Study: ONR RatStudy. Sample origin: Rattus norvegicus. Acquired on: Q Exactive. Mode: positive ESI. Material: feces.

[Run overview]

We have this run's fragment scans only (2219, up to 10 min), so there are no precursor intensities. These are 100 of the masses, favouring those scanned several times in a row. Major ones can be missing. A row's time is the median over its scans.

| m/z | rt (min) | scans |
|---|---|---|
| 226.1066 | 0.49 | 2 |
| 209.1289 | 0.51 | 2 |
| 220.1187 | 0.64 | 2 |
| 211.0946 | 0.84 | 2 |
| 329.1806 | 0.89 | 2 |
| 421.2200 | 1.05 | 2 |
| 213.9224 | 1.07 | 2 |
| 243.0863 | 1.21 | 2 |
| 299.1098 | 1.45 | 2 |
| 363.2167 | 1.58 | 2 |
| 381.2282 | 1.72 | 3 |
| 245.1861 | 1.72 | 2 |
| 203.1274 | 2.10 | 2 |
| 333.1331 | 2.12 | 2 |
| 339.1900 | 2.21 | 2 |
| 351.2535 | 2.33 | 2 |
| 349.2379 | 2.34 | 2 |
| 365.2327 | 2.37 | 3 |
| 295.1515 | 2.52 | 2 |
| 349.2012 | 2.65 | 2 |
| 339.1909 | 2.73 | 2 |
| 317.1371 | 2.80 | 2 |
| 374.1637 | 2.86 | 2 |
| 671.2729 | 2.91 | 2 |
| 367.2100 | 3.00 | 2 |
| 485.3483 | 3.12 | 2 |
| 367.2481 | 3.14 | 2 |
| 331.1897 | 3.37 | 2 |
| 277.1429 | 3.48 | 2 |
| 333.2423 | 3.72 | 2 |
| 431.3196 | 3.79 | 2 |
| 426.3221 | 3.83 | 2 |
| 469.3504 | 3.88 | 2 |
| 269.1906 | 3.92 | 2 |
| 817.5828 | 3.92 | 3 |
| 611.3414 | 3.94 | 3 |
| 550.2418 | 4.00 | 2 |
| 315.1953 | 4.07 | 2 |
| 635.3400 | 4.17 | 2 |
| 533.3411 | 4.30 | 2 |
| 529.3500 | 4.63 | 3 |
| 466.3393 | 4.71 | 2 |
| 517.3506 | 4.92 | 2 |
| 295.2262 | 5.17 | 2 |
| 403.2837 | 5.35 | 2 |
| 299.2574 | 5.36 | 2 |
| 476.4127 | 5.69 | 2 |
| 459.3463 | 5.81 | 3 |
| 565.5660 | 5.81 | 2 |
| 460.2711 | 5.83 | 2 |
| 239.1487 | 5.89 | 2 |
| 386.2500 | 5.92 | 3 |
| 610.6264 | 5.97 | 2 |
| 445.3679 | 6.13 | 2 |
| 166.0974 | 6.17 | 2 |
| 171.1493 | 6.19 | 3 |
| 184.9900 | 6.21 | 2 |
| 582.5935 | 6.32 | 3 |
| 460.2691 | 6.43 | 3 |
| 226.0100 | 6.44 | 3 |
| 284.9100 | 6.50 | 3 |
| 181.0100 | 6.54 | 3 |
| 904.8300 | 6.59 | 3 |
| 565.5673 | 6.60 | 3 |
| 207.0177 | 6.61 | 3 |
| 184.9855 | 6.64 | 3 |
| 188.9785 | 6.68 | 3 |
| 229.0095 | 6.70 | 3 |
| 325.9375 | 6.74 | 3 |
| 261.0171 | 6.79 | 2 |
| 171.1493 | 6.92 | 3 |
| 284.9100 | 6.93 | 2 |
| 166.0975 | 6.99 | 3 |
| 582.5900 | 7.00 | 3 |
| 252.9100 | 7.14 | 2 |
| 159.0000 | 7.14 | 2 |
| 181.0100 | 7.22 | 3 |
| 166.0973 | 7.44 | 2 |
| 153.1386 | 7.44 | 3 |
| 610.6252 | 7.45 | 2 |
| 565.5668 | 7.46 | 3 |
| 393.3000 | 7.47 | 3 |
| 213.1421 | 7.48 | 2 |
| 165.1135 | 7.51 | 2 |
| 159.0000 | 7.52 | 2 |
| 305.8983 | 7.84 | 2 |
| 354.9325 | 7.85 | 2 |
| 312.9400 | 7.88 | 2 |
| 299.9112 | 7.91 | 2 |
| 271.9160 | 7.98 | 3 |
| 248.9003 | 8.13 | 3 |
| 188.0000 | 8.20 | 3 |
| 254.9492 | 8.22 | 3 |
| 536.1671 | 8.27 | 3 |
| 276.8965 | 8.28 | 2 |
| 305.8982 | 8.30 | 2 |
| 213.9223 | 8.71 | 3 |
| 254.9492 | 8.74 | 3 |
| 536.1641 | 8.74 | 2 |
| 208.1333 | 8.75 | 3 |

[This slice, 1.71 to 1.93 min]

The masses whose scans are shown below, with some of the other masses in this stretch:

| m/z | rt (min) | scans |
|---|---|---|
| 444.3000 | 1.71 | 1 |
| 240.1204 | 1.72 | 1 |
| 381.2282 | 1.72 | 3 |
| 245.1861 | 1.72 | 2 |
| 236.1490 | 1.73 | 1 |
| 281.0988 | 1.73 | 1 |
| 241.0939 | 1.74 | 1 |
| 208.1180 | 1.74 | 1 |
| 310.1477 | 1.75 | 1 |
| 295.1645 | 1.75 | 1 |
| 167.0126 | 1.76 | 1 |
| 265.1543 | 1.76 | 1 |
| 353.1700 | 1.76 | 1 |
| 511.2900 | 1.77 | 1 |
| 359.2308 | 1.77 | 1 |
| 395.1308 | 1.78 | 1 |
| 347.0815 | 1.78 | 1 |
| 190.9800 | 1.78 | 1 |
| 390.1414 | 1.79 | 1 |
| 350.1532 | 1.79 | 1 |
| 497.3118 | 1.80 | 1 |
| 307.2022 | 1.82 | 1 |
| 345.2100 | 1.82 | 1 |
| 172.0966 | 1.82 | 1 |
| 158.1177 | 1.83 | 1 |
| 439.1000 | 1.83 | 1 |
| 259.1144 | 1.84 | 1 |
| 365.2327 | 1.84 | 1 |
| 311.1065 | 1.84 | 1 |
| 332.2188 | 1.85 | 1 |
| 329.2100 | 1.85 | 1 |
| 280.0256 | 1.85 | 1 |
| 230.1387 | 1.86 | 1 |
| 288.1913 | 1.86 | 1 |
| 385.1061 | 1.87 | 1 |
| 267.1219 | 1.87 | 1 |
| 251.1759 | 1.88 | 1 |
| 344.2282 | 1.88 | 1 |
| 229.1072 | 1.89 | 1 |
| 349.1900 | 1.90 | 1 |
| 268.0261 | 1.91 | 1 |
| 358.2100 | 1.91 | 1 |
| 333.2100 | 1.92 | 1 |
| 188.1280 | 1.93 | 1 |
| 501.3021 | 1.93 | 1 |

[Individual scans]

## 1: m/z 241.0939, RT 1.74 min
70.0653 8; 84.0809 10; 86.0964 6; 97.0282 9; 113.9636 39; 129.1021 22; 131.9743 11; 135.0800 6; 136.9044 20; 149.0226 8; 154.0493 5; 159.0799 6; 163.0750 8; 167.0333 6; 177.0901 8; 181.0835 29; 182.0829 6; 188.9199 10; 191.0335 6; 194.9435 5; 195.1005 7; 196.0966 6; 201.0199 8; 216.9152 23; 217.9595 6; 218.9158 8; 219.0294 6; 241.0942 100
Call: Fragments with one fitting formula: 86.0964 C5H12N+, 84.0809 C5H10N+, 70.0653 C4H8N+. Often a marker: 86.0964 (leucine or isoleucine immonium), 84.0809 (lysine or pipecolate immonium), 70.0653 (proline immonium); isomers are possible.

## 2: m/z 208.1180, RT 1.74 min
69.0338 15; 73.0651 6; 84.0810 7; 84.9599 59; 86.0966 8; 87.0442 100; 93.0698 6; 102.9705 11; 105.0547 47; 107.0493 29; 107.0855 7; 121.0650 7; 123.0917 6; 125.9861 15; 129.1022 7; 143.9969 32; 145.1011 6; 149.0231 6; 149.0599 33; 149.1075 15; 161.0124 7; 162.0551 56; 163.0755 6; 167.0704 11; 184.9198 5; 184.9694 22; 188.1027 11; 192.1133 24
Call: Composition C8H18NO5+; not identified further. A better scan would help confirm this. Much of the strong signal is not assigned to this ion.

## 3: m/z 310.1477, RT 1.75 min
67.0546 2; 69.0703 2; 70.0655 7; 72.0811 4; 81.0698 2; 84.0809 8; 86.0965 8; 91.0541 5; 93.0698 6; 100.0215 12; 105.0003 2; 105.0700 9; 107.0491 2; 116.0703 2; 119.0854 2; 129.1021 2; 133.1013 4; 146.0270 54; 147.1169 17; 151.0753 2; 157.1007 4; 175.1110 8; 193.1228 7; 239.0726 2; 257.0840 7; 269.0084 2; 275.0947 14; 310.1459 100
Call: Ion formula probably C16H24NO3S+. Estimated probability 0.59.
Peak formulas, by exact mass:
70.0655 C4H8N+
72.0811 C4H10N+
81.0698 C6H9+
84.0809 C5H10N+
86.0965 C5H12N+
91.0541 C7H7+
93.0698 C7H9+
100.0215 C4H6NS+
105.0700 C8H9+
119.0854 C9H11+
133.1013 C10H13+
146.0270 C5H8NO2S+
147.1169 C11H15+
157.1007 C12H13+
175.1110 C12H15O+
193.1228 C12H17O2+
310.1459 C16H24NO3S+ (precursor)

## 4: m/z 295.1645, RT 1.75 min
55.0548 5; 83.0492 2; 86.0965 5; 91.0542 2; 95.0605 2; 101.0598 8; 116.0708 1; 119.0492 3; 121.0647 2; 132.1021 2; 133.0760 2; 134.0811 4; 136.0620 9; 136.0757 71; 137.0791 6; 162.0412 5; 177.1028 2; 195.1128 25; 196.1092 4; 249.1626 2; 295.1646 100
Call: Ion C15H23N2O4+, likely [M+H]+ of C15H22N2O4; structure open. Estimated probability 0.97. Class: Carboxylic acids and derivatives.
Peak formulas, by exact mass:
55.0548 C4H7+
86.0965 C5H12N+
101.0598 C5H9O2+
119.0492 C8H7O+
134.0811 C5H12NO3+
136.0757 C8H10NO+
195.1128 C10H15N2O2+
295.1646 C15H23N2O4+ (precursor)
Candidates for C15H22N2O4 [M+H]+, with the chance of each:
H-Tyr-Ile-OH, CCC(C)C(NC(=O)C(N)Cc1ccc(O)cc1)C(=O)O: 0.15
H-Tyr-Leu-OH, CC(C)CC(NC(=O)C(N)Cc1ccc(O)cc1)C(=O)O: 0.09
none of these: 0.76

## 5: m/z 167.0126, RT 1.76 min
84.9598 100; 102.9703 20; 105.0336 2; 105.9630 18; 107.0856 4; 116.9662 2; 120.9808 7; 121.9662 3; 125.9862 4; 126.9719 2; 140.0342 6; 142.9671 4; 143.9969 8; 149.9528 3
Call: Reads as calcium adduct ion (CaC5H7N2O2+). Estimated probability 0.89.

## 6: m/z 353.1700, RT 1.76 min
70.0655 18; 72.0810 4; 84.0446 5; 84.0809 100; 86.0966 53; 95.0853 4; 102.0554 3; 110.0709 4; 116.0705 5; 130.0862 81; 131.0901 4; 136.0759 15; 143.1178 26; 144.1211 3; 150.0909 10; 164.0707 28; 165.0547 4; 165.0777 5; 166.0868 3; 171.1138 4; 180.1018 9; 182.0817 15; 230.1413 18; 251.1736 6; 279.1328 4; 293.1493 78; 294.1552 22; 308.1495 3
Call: Neutral losses: C2H4O2 to 293.1493. Fragments with one fitting formula: 116.0705 C5H10NO2+, 86.0966 C5H12N+, 84.0809 C5H10N+, 70.0655 C4H8N+. Often a marker: 86.0966 (leucine or isoleucine immonium), 84.0809 (lysine or pipecolate immonium), 70.0655 (proline immonium); isomers are possible. Formula candidates: C17H25N2O6+, score 0.32.

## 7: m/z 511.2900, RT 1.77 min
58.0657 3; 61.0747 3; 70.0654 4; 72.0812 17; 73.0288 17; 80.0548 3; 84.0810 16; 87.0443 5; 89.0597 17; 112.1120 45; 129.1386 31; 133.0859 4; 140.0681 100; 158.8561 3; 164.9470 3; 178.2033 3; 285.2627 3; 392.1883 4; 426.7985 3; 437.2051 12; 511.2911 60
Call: Fragments with one fitting formula: 129.1386 C7H17N2+, 112.1120 C7H14N+, 89.0597 C4H9O2+, 84.0810 C5H10N+, 73.0288 C3H5O2+, 72.0812 C4H10N+. Often a marker: 89.0597 (polyethylene glycol unit), 84.0810 (lysine or pipecolate immonium); isomers are possible.

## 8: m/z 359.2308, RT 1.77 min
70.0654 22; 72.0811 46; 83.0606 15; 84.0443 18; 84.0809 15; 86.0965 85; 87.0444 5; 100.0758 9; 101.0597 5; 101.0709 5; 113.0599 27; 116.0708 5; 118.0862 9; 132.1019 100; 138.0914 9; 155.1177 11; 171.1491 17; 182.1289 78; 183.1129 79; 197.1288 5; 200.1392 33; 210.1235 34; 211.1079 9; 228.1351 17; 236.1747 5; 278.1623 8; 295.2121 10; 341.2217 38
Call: Ion C16H31N4O5+, likely [M+H]+ of C16H30N4O5; structure open. Estimated probability 0.96.
Peak formulas, by exact mass:
70.0654 C4H8N+
72.0811 C4H10N+
83.0606 C4H7N2+
84.0443 C4H6NO+
84.0809 C5H10N+
86.0965 C5H12N+
87.0444 C4H7O2+
100.0758 C5H10NO+
101.0597 C5H9O2+
101.0709 C4H9N2O+
113.0599 C6H9O2+
116.0708 C5H10NO2+
118.0862 C5H12NO2+
132.1019 C6H14NO2+
138.0914 C8H12NO+
155.1177 C8H15N2O+
171.1491 C9H19N2O+
182.1289 C9H16N3O+
183.1129 C9H15N2O2+
197.1288 C10H17N2O2+
200.1392 C9H18N3O2+
210.1235 C10H16N3O2+
211.1079 C10H15N2O3+
228.1351 C10H18N3O3+
236.1747 C13H22N3O+
295.2121 C15H27N4O2+
Candidates for C16H30N4O5 [M+H]+, with the chance of each:
Gln-Val-Leu, CC(C)CC(NC(=O)C(NC(=O)C(N)CCC(N)=O)C(C)C)C(=O)O: 0.16
none of these: 0.84

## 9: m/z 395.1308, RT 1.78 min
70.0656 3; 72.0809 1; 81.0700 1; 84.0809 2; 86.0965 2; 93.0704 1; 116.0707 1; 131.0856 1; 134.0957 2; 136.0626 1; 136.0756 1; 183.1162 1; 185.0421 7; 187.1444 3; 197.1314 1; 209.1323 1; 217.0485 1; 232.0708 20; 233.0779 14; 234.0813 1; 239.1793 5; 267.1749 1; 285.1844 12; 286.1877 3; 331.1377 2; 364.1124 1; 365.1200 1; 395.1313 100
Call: Neutral losses: C6H10O5 to 233.0779. Fragments with one fitting formula: 86.0965 C5H12N+, 84.0809 C5H10N+, 70.0656 C4H8N+. Often a marker: 70.0656 (proline immonium); isomers are possible.

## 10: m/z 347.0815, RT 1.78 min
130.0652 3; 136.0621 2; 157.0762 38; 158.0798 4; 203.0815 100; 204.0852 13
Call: Fragments with one fitting formula: 157.0762 C10H9N2+. Formula candidates: C15H15N4O4S+, score 0.29.

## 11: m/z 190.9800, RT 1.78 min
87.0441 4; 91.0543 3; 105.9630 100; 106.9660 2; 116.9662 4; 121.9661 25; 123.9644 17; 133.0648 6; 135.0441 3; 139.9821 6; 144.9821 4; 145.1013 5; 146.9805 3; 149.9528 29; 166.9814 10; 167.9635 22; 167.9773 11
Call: Likely inorganic or metal-containing ion. Estimated probability 0.80.

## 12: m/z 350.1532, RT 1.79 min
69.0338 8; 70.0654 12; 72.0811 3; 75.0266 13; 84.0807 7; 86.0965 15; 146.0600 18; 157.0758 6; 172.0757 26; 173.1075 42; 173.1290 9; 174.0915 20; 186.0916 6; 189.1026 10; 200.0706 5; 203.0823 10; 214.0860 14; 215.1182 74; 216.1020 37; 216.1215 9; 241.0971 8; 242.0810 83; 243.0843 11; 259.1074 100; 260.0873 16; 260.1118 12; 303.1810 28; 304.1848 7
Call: Fragments with one fitting formula: 157.0758 C10H9N2+, 86.0965 C5H12N+, 84.0807 C5H10N+, 70.0654 C4H8N+. Often a marker: 86.0965 (leucine or isoleucine immonium); isomers are possible. Formula candidates: C17H24N3O3S+, score 0.42.

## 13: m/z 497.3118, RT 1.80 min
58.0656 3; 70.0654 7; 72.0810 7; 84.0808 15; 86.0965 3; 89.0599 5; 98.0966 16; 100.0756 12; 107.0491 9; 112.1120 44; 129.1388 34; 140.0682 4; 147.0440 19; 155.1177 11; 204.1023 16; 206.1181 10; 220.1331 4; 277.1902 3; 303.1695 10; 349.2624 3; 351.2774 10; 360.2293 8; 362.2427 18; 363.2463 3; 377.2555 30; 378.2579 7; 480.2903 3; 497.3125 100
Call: Ion C28H41N4O4+, likely [M+H]+ of C28H40N4O4; structure open. Estimated probability 0.92.
Peak formulas, by exact mass:
58.0656 C3H8N+
70.0654 C4H8N+
72.0810 C4H10N+
84.0808 C5H10N+
86.0965 C5H12N+
98.0966 C6H12N+
100.0756 C5H10NO+
107.0491 C7H7O+
112.1120 C7H14N+
129.1388 C7H17N2+
147.0440 C9H7O2+
155.1177 C8H15N2O+
204.1023 C12H14NO2+
206.1181 C12H16NO2+
220.1331 C13H18NO2+
277.1902 C16H25N2O2+
303.1695 C17H23N2O3+
360.2293 C20H30N3O3+
362.2427 C20H32N3O3+
377.2555 C20H33N4O3+
497.3125 C28H41N4O4+ (precursor)
Candidates for C28H40N4O4 [M+H]+, with the chance of each:
O=C1CC(c2ccc(O)cc2)NCCCNCCCCN(C(=O)CCc2ccc(O)cc2)CCCN1 (in silico): 0.20
none of these: 0.80

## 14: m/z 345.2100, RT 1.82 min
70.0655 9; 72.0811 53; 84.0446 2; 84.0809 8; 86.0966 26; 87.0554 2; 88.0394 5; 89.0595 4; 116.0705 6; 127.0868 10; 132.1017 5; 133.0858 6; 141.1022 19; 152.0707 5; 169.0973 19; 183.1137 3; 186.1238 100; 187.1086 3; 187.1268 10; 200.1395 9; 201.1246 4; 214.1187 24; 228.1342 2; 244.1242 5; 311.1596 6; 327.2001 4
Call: Ion C15H29N4O5+, likely [M+H]+ of C15H28N4O5; structure open. Estimated probability 0.97.
Peak formulas, by exact mass:
70.0655 C4H8N+
72.0811 C4H10N+
84.0809 C5H10N+
86.0966 C5H12N+
88.0394 C3H6NO2+
89.0595 C4H9O2+
116.0705 C5H10NO2+
127.0868 C6H11N2O+
132.1017 C6H14NO2+
133.0858 C6H13O3+
141.1022 C7H13N2O+
152.0707 C8H10NO2+
169.0973 C8H13N2O2+
186.1238 C8H16N3O2+
200.1395 C9H18N3O2+
214.1187 C9H16N3O3+
Candidates for C15H28N4O5 [M+H]+, with the chance of each:
Asn-Val-Ile, CCC(C)C(NC(=O)C(NC(=O)C(N)CC(N)=O)C(C)C)C(=O)O: 0.11
Asn-Val-Leu, CC(C)CC(NC(=O)C(NC(=O)C(N)CC(N)=O)C(C)C)C(=O)O: 0.05
none of these: 0.84

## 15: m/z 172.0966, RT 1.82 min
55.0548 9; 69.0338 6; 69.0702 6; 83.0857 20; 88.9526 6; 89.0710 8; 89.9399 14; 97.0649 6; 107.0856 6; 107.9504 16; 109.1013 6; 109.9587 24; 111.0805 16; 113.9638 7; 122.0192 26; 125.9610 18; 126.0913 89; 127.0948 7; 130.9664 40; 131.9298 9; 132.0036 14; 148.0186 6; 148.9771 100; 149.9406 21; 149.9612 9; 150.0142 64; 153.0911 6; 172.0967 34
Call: Ion C8H14NO3+, likely [M+H]+ of C8H13NO3; structure open. Much of the strong signal is not assigned to this ion.

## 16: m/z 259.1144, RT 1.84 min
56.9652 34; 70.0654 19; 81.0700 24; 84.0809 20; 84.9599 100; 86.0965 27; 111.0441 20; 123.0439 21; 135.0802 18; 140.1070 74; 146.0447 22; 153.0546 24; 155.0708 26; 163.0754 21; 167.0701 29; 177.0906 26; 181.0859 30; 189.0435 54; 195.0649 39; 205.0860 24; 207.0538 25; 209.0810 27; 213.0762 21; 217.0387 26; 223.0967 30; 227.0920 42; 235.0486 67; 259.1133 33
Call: Fragments with one fitting formula: 81.0700 C6H9+.

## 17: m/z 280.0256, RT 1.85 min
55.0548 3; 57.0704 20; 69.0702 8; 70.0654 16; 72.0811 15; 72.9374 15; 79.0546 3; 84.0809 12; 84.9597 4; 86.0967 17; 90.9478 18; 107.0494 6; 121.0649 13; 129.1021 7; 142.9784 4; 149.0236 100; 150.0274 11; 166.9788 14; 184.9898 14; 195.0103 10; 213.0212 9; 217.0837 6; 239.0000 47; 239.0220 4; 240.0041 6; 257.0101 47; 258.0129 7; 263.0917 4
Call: Fragments with one fitting formula: 72.0811 C4H10N+, 70.0654 C4H8N+, 69.0702 C5H9+, 57.0704 C4H9+. Often a marker: 70.0654 (proline immonium); isomers are possible.

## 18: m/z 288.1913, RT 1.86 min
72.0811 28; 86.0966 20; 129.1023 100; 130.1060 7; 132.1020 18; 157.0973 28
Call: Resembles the [M+H]+ spectrum of ValylIsoleucine (CCC(C)C(NC(=O)C(N)C(C)C)C(=O)O, m/z 231.1703); the precursor differs by +C2H3NO. 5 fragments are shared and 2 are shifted. Formula C13H25N3O4, [M+H]+. The link is tentative.
Peak formulas, by exact mass:
72.0811 C4H10N+
86.0966 C5H12N+
129.1023 C6H13N2O+
132.1020 C6H14NO2+

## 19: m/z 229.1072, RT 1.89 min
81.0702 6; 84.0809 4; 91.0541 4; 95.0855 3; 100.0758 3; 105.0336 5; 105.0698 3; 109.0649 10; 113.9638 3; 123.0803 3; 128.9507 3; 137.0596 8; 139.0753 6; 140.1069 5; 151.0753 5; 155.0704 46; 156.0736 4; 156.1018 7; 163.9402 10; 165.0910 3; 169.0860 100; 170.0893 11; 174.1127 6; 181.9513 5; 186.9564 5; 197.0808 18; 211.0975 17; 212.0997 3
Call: Ion C11H17O5+, likely [M+H]+ of C11H16O5; structure open. Estimated probability 0.92.
Peak formulas, by exact mass:
81.0702 C6H9+
105.0336 C7H5O+
109.0649 C7H9O+
137.0596 C8H9O2+
139.0753 C8H11O2+
151.0753 C9H11O2+
155.0704 C8H11O3+
169.0860 C9H13O3+
197.0808 C10H13O4+
211.0975 C11H15O4+

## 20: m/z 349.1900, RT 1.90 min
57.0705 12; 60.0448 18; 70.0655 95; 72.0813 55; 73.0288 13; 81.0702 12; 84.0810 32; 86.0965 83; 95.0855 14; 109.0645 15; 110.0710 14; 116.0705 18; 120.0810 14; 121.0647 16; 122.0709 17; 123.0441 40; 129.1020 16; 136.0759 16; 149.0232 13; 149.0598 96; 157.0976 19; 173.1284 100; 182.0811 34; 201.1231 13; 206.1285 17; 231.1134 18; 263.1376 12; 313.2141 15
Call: Neutral losses: HCl to 313.2141. Fragments with one fitting formula: 122.0709 C6H8N3+, 120.0810 C8H10N+, 116.0705 C5H10NO2+, 95.0855 C7H11+, 86.0965 C5H12N+, 84.0810 C5H10N+, 81.0702 C6H9+, 73.0288 C3H5O2+, 72.0813 C4H10N+, 70.0655 C4H8N+, 60.0448 C2H6NO+, 57.0705 C4H9+. Often a marker: 86.0965 (leucine or isoleucine immonium), 84.0810 (lysine or pipecolate immonium), 70.0655 (proline immonium); isomers are possible.

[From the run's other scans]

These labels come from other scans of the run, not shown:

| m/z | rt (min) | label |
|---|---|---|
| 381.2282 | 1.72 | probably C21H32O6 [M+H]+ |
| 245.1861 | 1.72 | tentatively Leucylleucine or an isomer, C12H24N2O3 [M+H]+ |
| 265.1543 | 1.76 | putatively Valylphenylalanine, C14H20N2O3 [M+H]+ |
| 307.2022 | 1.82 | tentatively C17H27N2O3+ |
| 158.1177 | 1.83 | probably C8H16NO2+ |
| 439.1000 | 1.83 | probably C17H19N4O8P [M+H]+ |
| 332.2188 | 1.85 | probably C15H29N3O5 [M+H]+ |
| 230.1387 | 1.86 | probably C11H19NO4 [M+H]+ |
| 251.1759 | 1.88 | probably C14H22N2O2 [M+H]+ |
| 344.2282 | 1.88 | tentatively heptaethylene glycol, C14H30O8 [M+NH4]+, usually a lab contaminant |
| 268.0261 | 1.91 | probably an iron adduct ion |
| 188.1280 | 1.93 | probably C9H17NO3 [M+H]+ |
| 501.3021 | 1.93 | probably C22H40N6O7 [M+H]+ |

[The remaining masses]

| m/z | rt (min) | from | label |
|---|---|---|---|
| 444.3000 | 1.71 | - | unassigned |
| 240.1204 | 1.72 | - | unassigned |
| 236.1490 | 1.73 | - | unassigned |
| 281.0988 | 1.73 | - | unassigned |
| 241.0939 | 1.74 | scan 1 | unassigned |
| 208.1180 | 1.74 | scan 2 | probably C8H18NO5+ (the spectrum may be mixed) |
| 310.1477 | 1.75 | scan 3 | tentatively C16H24NO3S+ |
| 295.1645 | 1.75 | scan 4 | probably C15H22N2O4 [M+H]+ |
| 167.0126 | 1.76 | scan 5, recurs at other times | probably a calcium adduct ion (perhaps background, or a peak's tail) |
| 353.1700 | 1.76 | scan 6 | unassigned |
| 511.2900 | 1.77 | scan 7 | unassigned |
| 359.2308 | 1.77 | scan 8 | probably C16H30N4O5 [M+H]+ |
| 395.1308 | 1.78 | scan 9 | unassigned |
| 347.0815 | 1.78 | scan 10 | unassigned |
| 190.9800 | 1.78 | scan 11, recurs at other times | probably an inorganic or metal-containing ion (perhaps background, or a peak's tail) |
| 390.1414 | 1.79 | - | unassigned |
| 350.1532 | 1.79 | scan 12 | unassigned |
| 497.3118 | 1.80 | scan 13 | probably C28H40N4O4 [M+H]+ |
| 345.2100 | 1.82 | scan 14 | probably C15H28N4O5 [M+H]+ |
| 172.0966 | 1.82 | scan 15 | probably C8H13NO3 [M+H]+ (the spectrum may be mixed) |
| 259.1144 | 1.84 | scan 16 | unassigned |
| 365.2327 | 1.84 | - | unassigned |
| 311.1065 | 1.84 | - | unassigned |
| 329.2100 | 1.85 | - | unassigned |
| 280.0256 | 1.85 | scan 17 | unassigned |
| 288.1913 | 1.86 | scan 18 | probably C13H25N3O4 [M+H]+ |
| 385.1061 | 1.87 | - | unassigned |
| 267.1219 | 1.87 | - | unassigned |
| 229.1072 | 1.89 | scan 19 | probably C11H16O5 [M+H]+ |
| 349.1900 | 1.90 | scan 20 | unassigned |
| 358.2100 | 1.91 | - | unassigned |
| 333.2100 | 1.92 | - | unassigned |